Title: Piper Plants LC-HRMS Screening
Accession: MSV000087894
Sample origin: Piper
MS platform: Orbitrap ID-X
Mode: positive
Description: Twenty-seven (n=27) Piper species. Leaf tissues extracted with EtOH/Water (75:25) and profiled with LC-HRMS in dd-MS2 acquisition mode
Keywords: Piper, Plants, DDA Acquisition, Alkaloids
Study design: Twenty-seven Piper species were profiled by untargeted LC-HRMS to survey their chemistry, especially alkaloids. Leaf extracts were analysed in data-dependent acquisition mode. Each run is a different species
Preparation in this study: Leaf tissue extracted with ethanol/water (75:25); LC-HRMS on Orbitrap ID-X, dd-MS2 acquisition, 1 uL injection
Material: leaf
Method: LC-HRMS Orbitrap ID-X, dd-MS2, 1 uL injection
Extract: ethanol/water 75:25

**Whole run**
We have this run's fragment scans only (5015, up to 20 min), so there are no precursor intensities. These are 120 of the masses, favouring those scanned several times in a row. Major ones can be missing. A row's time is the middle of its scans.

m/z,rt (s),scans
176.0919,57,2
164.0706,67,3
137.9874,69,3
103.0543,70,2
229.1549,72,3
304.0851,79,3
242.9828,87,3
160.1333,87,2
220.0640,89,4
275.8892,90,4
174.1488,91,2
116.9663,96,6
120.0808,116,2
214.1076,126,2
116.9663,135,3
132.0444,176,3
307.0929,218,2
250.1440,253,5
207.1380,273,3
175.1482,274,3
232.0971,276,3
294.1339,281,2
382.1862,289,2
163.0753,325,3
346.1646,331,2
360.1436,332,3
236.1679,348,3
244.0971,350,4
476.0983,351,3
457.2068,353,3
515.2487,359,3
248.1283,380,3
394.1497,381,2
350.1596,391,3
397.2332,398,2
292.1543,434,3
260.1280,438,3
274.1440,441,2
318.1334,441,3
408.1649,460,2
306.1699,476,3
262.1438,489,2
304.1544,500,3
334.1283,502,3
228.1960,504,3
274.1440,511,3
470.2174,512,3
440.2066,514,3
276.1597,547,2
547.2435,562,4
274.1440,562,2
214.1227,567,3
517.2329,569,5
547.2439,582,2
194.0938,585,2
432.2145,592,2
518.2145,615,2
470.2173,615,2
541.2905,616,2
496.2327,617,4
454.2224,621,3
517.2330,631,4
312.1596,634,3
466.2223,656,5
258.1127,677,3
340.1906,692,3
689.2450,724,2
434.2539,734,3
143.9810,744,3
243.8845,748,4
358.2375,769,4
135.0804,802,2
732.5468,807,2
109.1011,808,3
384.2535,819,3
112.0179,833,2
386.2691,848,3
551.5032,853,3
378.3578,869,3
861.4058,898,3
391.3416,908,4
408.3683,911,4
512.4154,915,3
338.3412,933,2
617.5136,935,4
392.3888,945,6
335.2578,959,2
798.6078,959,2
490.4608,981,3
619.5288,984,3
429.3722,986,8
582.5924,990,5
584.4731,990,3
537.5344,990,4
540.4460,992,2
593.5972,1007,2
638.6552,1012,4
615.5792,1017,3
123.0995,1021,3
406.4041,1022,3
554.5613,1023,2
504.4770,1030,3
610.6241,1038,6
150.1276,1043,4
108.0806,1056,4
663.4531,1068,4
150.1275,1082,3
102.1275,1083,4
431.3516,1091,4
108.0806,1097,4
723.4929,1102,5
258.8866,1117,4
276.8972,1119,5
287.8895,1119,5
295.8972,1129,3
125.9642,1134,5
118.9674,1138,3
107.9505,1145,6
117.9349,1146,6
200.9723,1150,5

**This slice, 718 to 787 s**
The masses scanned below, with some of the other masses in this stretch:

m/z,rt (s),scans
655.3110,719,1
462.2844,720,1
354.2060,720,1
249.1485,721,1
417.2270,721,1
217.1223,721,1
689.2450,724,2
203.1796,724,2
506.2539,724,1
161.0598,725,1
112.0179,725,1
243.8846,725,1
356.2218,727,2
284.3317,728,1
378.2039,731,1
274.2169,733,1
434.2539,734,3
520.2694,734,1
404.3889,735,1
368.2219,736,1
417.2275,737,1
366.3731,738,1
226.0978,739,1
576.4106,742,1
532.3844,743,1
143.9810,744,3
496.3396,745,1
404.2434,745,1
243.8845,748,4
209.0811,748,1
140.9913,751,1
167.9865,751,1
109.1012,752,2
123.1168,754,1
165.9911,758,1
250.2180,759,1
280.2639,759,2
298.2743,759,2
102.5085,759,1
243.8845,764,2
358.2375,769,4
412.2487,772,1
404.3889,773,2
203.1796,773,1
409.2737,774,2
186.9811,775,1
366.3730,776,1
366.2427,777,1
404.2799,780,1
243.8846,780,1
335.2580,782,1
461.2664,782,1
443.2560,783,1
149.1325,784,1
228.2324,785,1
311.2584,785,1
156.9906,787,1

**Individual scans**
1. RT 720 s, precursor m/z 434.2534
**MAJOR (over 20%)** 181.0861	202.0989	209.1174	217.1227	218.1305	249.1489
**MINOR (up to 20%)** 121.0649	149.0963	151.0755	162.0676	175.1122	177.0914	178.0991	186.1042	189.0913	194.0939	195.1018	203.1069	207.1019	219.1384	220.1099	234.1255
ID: Ion formula C24H36NO6+; adduct and structure open. Confidence 1.00.

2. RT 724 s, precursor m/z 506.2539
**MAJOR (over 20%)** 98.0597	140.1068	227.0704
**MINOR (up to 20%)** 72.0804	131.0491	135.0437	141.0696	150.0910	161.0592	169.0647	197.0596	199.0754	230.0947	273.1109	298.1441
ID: Small ions: 150.0910 C9H12NO+, 141.0696 C11H9+, 140.1068 C8H14NO+, 98.0597 C5H8NO+, 72.0804 C4H10N+. Candidate ion formulas, none certain: C30H36NO6+ 0.81. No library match.

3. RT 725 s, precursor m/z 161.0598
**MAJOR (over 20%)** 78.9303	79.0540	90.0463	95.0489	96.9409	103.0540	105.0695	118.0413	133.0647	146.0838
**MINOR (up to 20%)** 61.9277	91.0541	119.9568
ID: Losses from the precursor: CO to 133.0647. Ion formula C10H9O2+; adduct and structure open. Confidence 1.00. Likely class: Cinnamic acids and derivatives. May be an in-source fragment.

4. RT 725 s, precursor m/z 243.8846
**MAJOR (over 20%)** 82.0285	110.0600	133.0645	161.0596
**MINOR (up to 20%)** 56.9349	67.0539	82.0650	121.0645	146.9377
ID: No formula scored well. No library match.

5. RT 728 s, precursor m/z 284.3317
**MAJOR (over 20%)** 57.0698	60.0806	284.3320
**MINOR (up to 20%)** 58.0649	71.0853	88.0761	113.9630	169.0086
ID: Ion C19H42N+, likely [M]+ of C19H42N; structure open. Confidence 0.99. Likely class: Organonitrogen compounds.
Candidates for C19H42N [M]+, with the chance of each:
  cetrimonium, CCCCCCCCCCCCCCCC[N+](C)(C)C (0.17)
  not listed (0.83)

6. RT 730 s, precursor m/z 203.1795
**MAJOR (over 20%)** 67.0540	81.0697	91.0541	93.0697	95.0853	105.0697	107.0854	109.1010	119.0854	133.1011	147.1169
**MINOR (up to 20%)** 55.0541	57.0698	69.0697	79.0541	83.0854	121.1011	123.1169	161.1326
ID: Ion formula C15H23+; adduct and structure open. Confidence 1.00.

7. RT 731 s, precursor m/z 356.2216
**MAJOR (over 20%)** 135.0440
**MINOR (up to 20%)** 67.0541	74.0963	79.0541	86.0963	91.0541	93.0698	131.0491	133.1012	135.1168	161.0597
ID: Ion formula C22H30NO3+; adduct and structure open. Confidence 1.00. Likely class: Benzodioxoles.

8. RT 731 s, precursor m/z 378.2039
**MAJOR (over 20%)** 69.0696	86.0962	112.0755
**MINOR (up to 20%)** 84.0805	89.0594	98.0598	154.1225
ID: Tentatively Pipercide, CC(C)CNC(=O)C=CC=CCCCCC=Cc1ccc2c(c1)OCO2 (C22H29NO3, [M+Na]+). Confidence 0.53. Likely class: Benzodioxoles. Another ion of the same compound would help confirm this.

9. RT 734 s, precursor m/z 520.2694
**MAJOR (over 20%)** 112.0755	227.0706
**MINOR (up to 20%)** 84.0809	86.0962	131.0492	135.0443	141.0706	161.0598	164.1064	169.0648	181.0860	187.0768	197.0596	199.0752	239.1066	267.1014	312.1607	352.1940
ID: Small ions: 112.0755 C6H10NO+, 86.0962 C5H12N+, 84.0809 C5H10N+. No formula scored well. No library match.

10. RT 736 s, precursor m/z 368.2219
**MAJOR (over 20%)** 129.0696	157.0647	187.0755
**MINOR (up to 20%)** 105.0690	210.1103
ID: Ion formula C23H30NO3+; adduct and structure open. Confidence 0.99.

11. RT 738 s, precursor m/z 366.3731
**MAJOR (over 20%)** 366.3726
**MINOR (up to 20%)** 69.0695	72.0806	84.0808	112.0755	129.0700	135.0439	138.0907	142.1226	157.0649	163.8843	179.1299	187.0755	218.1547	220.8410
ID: Best ion formula, uncertain: C24H48NO+. Confidence 0.76.
Candidates for C24H47NO [M+H]+, with the chance of each:
  Eicosanoic acid, pyrrolidide, CCCCCCCCCCCCCCCCCCCC(=O)N1CCCC1 (0.16)
  3,7,11,15-tetramethyl-1-pyrrolidin-1-ylhexadecan-1-one, CC(C)CCCC(C)CCCC(C)CCCC(C)CC(=O)N1CCCC1 (0.04)
  not listed (0.80)

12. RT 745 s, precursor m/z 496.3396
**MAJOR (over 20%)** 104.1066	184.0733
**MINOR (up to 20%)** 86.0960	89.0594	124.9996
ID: Level 3: LPC 16:0 | C24H50NO7P | [M+H]+.

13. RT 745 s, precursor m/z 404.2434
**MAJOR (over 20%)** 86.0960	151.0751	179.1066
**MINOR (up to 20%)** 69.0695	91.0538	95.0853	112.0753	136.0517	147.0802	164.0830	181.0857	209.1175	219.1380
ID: Ion formula C23H34NO5+; adduct and structure open. Confidence 0.98.

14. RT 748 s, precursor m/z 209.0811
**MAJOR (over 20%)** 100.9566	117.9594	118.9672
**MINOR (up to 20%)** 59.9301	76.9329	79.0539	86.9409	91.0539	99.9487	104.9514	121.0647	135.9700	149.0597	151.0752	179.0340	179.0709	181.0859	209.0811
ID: Best ion formula, uncertain: C11H13O4+. Much of the strong signal is not assigned to this ion.

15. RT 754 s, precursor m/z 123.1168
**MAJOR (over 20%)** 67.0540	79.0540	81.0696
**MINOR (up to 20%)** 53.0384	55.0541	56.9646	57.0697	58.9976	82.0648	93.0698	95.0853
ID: Ion formula C9H15+; adduct and structure open. Confidence 1.00.

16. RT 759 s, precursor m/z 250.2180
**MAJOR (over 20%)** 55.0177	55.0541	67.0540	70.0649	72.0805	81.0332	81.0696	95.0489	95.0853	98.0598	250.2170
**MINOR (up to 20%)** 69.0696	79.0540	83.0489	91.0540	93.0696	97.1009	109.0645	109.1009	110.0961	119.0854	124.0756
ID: Likely the lipid FA 12:2 amide of pyrrolidine (C16H27NO, [M+H]+). Confidence 0.72.

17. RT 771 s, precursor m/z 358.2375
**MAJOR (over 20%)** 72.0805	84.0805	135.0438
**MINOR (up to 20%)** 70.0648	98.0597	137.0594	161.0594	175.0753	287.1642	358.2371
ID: Ion formula C22H32NO3+; adduct and structure open. Confidence 1.00. Likely class: Benzodioxoles.

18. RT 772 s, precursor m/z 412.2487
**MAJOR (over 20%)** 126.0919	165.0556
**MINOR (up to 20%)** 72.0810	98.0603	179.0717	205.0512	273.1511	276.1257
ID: Ion C25H34NO4+, likely [M+H]+ of C25H33NO4; structure open. Confidence 0.89.

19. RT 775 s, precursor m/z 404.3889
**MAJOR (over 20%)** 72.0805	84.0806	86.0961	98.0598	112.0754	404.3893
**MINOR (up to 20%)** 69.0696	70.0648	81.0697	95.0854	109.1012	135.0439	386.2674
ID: Ion C27H50NO+, likely [M+H]+ of C27H49NO; structure open. Confidence 0.94.

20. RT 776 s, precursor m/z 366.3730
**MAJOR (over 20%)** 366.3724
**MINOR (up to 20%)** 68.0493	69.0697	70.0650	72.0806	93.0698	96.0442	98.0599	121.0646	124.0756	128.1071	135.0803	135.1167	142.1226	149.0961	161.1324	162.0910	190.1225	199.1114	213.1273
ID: Best ion formula, uncertain: C24H48NO+.

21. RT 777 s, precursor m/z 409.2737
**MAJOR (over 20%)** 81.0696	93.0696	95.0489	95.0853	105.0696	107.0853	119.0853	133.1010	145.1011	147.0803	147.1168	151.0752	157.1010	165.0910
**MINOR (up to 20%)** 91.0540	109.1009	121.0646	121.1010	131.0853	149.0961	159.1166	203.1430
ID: Ion formula C27H37O3+; adduct and structure open. Confidence 0.99. Likely class: Prenol lipids.

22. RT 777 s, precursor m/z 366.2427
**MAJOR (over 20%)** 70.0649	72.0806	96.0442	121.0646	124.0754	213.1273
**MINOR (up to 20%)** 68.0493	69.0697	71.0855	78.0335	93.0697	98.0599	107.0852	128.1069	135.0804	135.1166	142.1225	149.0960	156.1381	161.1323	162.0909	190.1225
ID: Best ion formula, uncertain: C24H32NO2+. Confidence 0.86.

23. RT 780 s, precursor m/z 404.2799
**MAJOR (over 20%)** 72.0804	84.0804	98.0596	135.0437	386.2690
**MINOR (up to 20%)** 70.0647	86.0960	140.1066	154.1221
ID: Ion C24H38NO4+, likely [M+H]+ of C24H37NO4; structure open. Confidence 1.00. Likely class: Benzodioxoles.

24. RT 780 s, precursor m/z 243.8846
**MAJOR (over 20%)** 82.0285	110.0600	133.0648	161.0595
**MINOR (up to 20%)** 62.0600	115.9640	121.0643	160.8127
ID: No formula scored well. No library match.

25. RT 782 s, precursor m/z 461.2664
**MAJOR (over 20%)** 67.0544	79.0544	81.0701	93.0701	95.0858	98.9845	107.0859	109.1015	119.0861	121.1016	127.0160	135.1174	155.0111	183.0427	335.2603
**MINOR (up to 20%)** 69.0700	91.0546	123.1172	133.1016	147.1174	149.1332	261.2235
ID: Ion C23H42O7P+, likely [M+H]+ of C23H41O7P; structure open. Confidence 0.98. Likely class: Glycerophospholipids.
Candidates for C23H41O7P [M+H]+, with the chance of each:
  CCC=CCC=CCC=CCCCCCCCC(=O)OCC(O)COP(=O)(O)OCC (0.43)
  CCC=CCC=CCC=CCCCCCCCC(=O)OC(CO)COP(=O)(O)OCC (in silico) (0.04)
  not listed (0.53)

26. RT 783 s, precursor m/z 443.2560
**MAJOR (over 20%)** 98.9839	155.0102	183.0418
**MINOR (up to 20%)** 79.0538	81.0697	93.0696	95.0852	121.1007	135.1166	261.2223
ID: Appears at about the same time as scan 25, and the two masses fit one molecule, C23H41O7P, as [M+H]+ there and [M+H-H2O]+ here. The ion is then C23H40O6P+.

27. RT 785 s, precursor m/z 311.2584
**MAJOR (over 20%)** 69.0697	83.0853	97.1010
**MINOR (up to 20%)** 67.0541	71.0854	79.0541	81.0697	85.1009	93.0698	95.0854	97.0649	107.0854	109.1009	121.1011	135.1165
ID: Ion formula C19H35O3+; adduct and structure open. Confidence 1.00. Likely class: Glycerolipids.

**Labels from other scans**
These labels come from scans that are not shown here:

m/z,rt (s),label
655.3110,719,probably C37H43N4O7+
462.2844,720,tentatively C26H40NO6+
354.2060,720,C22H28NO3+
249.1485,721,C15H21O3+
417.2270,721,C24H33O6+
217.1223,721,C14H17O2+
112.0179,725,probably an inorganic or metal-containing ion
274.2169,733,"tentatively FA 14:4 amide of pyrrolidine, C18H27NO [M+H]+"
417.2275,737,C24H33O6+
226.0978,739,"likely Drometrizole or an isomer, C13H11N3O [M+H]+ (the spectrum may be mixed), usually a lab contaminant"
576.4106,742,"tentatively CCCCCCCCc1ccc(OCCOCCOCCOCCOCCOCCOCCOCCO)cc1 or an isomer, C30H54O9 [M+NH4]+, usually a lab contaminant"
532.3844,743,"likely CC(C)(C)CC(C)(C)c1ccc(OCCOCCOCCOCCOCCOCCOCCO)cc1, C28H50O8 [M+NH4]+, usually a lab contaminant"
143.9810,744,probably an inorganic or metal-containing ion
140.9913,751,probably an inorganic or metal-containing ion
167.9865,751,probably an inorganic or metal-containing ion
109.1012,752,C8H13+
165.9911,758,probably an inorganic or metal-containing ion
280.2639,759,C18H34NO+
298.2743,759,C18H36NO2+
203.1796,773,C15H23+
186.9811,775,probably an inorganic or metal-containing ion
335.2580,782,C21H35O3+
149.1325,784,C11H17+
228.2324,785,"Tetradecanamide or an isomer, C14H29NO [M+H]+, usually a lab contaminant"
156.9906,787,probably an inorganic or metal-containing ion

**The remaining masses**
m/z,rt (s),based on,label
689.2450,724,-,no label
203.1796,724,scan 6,C15H23+
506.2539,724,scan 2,no label
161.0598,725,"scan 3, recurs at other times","C10H9O2+ (perhaps background, or a peak's tail)"
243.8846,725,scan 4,no label
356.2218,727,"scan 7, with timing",probably [M+H]+ of the molecule that gives 378.2039 (tentatively Pipercide)
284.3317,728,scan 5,probably C19H42N [M]+
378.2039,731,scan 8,"tentatively Pipercide, C22H29NO3 [M+Na]+"
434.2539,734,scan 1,C24H36NO6+
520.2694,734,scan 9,no label
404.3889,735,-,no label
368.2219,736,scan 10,C23H30NO3+
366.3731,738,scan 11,tentatively C24H48NO+
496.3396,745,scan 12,"LPC 16:0, C24H50NO7P [M+H]+"
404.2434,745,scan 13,C23H34NO5+
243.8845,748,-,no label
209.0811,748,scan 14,tentatively C11H13O4+ (the spectrum may be mixed)
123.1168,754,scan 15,C9H15+
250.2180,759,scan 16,"likely FA 12:2 amide of pyrrolidine, C16H27NO [M+H]+"
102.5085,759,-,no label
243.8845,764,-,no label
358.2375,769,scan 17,C22H32NO3+
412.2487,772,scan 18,probably C25H33NO4 [M+H]+
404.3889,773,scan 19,probably C27H49NO [M+H]+
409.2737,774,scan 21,C27H37O3+
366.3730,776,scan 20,tentatively C24H48NO+
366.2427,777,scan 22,tentatively C24H32NO2+
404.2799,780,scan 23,probably C24H37NO4 [M+H]+
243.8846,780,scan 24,no label
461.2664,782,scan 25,probably C23H41O7P [M+H]+
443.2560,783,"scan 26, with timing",probably [M+H-H2O]+ of the molecule that gives 461.2664 (C23H41O7P)
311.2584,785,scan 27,C19H35O3+

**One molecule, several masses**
- At 731 s, 2 masses probably come from one molecule, tentatively Pipercide (C22H29NO3): 378.2039 [M+Na]+ and 356.2218 [M+H]+.
- At 782 s, 2 masses probably come from one molecule, C23H41O7P: 461.2664 [M+H]+ and 443.2560 [M+H-H2O]+.